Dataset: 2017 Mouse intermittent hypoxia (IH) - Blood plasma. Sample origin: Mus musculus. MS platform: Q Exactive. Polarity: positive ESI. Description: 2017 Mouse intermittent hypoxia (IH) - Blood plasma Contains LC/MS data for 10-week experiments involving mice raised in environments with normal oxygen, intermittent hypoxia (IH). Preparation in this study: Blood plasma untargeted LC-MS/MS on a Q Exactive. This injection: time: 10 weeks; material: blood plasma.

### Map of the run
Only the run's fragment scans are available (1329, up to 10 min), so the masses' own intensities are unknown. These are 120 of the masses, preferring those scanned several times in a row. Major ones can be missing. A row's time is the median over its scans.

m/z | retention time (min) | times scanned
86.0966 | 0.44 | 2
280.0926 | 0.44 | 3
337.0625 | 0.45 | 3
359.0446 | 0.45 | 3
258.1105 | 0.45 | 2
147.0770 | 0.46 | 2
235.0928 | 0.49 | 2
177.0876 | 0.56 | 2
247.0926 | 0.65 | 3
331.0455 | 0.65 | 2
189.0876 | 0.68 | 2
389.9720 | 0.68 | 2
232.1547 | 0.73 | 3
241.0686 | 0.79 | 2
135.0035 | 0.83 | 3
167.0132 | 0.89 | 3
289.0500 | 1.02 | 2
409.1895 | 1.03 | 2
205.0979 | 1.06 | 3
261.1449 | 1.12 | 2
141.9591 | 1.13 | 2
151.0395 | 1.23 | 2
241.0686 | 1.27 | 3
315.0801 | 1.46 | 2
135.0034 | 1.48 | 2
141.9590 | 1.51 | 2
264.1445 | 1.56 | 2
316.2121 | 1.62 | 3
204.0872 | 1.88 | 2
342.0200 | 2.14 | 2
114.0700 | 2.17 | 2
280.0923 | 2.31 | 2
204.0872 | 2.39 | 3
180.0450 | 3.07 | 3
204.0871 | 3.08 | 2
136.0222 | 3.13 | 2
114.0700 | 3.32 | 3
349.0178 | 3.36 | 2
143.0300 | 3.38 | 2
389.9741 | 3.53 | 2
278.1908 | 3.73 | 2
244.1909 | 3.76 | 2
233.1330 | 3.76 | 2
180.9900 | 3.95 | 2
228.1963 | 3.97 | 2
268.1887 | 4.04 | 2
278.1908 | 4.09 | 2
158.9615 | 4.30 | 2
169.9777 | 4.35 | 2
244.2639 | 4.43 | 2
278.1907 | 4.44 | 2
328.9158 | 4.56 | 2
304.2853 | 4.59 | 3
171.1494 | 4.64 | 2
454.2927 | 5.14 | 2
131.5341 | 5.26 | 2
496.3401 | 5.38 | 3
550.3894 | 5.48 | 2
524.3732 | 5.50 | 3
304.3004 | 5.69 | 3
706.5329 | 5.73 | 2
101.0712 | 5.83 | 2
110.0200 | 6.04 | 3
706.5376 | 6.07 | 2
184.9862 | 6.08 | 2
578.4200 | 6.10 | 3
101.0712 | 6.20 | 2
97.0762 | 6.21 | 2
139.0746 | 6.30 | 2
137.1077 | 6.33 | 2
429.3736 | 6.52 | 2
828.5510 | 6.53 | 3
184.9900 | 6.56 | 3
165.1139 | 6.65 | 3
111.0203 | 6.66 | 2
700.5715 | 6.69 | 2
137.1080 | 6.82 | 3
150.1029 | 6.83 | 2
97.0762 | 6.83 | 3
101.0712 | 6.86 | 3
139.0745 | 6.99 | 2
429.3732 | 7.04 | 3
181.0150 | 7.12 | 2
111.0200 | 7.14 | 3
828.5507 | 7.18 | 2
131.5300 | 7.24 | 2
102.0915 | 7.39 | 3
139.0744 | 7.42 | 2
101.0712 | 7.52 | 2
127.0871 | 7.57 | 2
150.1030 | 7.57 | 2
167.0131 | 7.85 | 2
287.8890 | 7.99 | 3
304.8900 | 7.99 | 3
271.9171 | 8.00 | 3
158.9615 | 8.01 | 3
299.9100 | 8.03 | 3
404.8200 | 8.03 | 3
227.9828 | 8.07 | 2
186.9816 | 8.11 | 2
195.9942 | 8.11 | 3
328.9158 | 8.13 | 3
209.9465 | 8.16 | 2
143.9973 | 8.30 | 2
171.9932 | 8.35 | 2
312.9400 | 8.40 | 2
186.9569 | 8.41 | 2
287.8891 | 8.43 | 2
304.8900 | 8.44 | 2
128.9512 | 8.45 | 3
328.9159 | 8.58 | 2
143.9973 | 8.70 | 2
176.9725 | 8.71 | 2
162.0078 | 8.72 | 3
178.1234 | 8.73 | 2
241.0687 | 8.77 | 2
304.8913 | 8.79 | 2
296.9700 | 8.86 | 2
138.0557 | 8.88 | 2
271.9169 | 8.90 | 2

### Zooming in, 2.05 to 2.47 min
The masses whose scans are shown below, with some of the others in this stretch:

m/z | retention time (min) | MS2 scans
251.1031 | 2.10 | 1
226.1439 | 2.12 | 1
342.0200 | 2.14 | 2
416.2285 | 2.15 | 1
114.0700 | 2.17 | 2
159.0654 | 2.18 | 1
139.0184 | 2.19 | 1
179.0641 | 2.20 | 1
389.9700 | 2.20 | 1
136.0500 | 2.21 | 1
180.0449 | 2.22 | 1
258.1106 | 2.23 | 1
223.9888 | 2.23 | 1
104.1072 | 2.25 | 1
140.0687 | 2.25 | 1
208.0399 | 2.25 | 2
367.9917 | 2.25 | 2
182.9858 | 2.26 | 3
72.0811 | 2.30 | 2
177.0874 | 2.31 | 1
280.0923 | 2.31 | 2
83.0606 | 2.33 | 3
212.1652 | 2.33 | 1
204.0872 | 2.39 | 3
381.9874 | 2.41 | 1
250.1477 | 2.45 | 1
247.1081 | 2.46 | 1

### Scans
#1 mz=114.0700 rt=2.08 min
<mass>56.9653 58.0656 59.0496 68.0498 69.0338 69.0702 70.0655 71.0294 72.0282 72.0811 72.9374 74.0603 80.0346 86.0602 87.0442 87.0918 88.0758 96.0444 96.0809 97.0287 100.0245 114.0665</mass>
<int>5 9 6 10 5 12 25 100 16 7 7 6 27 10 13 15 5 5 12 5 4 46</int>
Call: Low-mass fragments fit 59.0496 C3H7O+. Formula: undetermined. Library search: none.

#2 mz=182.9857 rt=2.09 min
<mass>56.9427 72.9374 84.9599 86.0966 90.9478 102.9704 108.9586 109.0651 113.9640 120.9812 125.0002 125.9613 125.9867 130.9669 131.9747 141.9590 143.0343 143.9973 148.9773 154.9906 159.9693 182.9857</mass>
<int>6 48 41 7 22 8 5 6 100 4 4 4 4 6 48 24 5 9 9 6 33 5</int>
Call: Likely inorganic or metal-containing ion.

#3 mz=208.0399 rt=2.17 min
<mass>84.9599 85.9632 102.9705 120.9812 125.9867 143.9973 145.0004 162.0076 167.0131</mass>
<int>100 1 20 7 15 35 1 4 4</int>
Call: Probably not a sample metabolite as such: calcium adduct ion, CaC7H10N3O2+.

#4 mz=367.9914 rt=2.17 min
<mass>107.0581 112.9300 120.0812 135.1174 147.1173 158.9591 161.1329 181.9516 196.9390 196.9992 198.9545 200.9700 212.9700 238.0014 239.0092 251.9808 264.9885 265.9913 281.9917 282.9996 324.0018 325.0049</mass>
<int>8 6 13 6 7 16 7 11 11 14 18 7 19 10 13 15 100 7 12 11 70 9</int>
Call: Probably not a sample metabolite as such: iron adduct ion, FeC9H14NO11+. A better scan would help confirm this.

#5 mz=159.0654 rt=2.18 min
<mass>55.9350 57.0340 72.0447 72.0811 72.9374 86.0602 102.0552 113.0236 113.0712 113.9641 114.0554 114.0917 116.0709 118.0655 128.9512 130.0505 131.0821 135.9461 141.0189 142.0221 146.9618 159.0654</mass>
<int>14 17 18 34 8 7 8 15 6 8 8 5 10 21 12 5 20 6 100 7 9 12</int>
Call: Ion formula probably C7H11O4+. Possibly formed in the source. Much of the strong signal is not assigned to this ion.

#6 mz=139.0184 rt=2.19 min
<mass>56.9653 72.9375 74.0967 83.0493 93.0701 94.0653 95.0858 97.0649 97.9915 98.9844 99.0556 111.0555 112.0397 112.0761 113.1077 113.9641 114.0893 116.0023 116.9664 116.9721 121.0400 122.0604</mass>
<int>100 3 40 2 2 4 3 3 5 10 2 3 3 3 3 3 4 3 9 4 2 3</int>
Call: Likely inorganic or metal-containing ion. A better scan would help confirm this.

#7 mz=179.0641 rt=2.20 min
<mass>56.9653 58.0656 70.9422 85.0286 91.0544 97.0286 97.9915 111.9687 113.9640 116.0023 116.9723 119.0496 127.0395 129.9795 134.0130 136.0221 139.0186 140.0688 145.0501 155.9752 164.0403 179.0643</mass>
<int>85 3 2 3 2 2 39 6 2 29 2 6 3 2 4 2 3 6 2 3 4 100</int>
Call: Ion formula probably C9H11N2S+. This spectrum alone may not be enough to confirm it. Much of the strong signal is not assigned to this ion.

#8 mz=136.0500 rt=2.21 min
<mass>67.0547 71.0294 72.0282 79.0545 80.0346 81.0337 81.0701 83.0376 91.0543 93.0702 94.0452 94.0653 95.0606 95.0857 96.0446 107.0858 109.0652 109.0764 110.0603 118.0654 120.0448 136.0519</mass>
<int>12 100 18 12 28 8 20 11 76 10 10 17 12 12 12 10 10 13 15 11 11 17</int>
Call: Low-mass fragments fit 91.0543 C7H7+, 81.0701 C6H9+, 67.0547 C5H7+. Possible markers: 91.0543 (benzyl or tropylium). Formula: undetermined. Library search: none.

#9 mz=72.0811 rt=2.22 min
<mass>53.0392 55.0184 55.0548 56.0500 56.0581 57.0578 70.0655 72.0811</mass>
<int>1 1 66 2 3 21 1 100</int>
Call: Ion formula probably C4H10N+.
Peak formulas, by exact mass:
  55.0548 = C4H7+ (NH3 lost)
  72.0811 = C4H10N+ precursor

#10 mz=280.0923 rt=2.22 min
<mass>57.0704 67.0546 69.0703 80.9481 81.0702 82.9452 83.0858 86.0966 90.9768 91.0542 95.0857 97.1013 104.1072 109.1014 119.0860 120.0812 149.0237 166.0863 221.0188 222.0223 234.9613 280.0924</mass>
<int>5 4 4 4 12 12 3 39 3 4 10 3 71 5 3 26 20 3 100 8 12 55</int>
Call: [M+Na]+ of C8H20NO6P; probably Glycero-3-phosphocholine, C[N+](C)(C)CCOP(=O)([O-])OCC(O)CO or a near isomer. Class: Glycerophospholipids.
Ranked candidates for C8H20NO6P [M+Na]+:
  Glycero-3-phosphocholine, C[N+](C)(C)CCOP(=O)([O-])OCC(O)CO: 0.36
  beta-glycerylphosphocholine, C[N+](C)(C)CCOP(=O)([O-])OC(CO)CO: 0.05
  not listed: 0.59
Peak formulas, by exact mass:
  57.0704 = C4H9+
  67.0546 = C5H7+
  81.0702 = C6H9+
  86.0966 = C5H12N+
  91.0542 = C7H7+
  95.0857 = C7H11+
  104.1072 = C5H14NO+
  109.1014 = C8H13+
  120.0812 = C8H10N+
  221.0188 = C5H11NaO6P+ (C3H9N lost)
  280.0924 = C8H20NNaO6P+ precursor

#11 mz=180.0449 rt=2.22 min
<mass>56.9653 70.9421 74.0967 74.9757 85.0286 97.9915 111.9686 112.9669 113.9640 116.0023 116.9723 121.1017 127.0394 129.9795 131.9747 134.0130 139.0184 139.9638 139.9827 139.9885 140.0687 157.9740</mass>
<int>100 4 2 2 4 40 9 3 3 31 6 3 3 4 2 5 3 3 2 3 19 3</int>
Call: Probably not a sample metabolite as such: calcium adduct ion, CaC6H10N3O+.

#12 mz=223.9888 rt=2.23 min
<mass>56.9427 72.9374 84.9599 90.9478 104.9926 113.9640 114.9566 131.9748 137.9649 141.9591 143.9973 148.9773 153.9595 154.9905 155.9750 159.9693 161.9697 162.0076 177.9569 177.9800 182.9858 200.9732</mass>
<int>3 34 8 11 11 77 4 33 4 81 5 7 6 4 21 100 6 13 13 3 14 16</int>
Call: Likely inorganic or metal-containing ion.

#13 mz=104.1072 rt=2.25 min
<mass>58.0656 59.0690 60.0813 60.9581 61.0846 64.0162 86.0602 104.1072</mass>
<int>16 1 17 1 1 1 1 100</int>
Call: [M]+ of C5H14NO; a weak lead is Choline, C[N+](C)(C)CCO or something close to it. Class: Organonitrogen compounds.
Ranked candidates for C5H14NO [M]+:
  Choline, C[N+](C)(C)CCO: 0.46
  not listed: 0.54
Peak formulas, by exact mass:
  58.0656 = C3H8N+ (C2H6O lost)
  60.0813 = C3H10N+ (C2H4O lost)
  104.1072 = C5H14NO+ precursor

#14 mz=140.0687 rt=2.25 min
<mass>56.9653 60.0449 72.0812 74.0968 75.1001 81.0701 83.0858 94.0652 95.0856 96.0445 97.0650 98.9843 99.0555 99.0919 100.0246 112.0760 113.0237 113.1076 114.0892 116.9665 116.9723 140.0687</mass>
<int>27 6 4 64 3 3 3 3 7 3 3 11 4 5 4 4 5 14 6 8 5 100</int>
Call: Ion formula probably C5H11NNaO2+. This ion alone may not settle the call. Much of the strong signal is not assigned to this ion.

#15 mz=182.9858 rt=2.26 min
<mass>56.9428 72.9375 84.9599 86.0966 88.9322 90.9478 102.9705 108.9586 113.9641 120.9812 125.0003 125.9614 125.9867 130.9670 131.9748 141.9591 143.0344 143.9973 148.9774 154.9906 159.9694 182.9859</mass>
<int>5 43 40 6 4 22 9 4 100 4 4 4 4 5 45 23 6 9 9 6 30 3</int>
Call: Likely inorganic or metal-containing ion.

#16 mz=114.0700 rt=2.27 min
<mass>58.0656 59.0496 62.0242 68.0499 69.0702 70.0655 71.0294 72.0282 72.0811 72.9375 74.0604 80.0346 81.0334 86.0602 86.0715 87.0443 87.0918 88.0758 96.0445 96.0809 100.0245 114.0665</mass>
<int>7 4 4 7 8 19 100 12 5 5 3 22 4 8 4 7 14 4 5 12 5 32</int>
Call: Formula: undetermined. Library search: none.

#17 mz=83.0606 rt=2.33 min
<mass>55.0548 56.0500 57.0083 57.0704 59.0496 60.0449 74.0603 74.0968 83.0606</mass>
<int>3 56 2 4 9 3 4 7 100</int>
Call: Tentatively Fomepizole, Cc1cn[nH]c1 (C4H6N2, [M+H]+). Class: Azoles.
Ranked candidates for C4H6N2 [M+H]+:
  Fomepizole, Cc1cn[nH]c1: 0.62
  4-methylimidazole, Cc1cnc[nH]1: 0.06
  not listed: 0.32
Peak formulas, by exact mass:
  56.0500 = C3H6N+ (HCN lost)
  83.0606 = C4H7N2+ precursor

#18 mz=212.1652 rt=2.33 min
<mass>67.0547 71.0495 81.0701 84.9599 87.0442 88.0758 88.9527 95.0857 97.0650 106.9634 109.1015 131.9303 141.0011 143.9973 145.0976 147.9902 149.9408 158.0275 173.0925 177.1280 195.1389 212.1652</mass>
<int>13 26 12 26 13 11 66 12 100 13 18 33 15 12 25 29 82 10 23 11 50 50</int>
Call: Ion formula probably C12H22NO2+. This spectrum alone may not be enough to confirm it. Much of the strong signal is not assigned to this ion.

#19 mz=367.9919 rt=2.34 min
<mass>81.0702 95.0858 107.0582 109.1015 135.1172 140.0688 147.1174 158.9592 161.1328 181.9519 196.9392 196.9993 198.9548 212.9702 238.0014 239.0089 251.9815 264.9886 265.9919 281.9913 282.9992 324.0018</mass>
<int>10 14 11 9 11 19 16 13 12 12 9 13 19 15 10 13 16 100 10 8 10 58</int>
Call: Probably not a sample metabolite as such: iron adduct ion, FeC9H14NO11+.

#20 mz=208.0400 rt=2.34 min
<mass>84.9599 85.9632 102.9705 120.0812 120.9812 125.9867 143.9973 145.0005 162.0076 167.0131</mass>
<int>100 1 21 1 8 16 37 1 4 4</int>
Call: Probably not a sample metabolite as such: calcium adduct ion, CaC7H10N3O2+.

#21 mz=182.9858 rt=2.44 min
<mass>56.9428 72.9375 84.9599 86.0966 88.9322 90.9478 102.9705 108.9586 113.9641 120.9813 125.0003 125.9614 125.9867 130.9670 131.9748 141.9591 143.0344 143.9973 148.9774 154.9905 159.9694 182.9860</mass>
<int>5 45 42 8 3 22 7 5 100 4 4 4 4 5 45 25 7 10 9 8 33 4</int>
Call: Likely inorganic or metal-containing ion.

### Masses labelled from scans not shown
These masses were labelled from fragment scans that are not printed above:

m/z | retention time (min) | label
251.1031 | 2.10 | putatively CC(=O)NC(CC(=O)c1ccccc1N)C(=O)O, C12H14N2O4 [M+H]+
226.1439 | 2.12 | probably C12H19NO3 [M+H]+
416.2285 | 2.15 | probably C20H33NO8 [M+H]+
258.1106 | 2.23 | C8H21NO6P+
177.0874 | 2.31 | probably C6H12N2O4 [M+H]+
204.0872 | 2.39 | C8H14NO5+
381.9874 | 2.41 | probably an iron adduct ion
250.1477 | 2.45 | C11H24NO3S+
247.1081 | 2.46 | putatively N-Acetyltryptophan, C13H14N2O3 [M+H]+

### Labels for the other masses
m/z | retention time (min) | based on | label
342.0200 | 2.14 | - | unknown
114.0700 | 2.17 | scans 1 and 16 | unknown
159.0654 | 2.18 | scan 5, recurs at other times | tentatively C7H11O4+ (the spectrum may be mixed) (perhaps background, or a peak's tail)
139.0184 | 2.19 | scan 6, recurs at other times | probably an inorganic or metal-containing ion (perhaps background, or a peak's tail)
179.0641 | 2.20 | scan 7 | tentatively C9H11N2S+ (the spectrum may be mixed)
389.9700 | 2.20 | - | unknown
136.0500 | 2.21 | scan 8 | unknown
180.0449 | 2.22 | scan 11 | probably a calcium adduct ion
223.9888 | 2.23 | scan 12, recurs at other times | probably an inorganic or metal-containing ion (perhaps background, or a peak's tail)
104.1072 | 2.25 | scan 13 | tentatively Choline or an isomer, C5H14NO [M]+
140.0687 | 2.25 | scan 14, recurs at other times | tentatively C5H11NNaO2+ (the spectrum may be mixed) (perhaps background, or a peak's tail)
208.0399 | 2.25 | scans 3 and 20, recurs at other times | probably a calcium adduct ion (perhaps background, or a peak's tail)
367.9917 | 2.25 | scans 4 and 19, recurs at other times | probably an iron adduct ion (perhaps background, or a peak's tail)
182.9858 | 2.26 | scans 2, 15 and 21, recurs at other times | probably an inorganic or metal-containing ion (perhaps background, or a peak's tail)
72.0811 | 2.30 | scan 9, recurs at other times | tentatively C4H10N+ (perhaps background, or a peak's tail)
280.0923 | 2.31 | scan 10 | likely Glycero-3-phosphocholine or an isomer, C8H20NO6P [M+Na]+
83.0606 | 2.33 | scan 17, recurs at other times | tentatively Fomepizole, C4H6N2 [M+H]+ (perhaps background, or a peak's tail)
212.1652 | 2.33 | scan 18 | tentatively C12H22NO2+ (the spectrum may be mixed)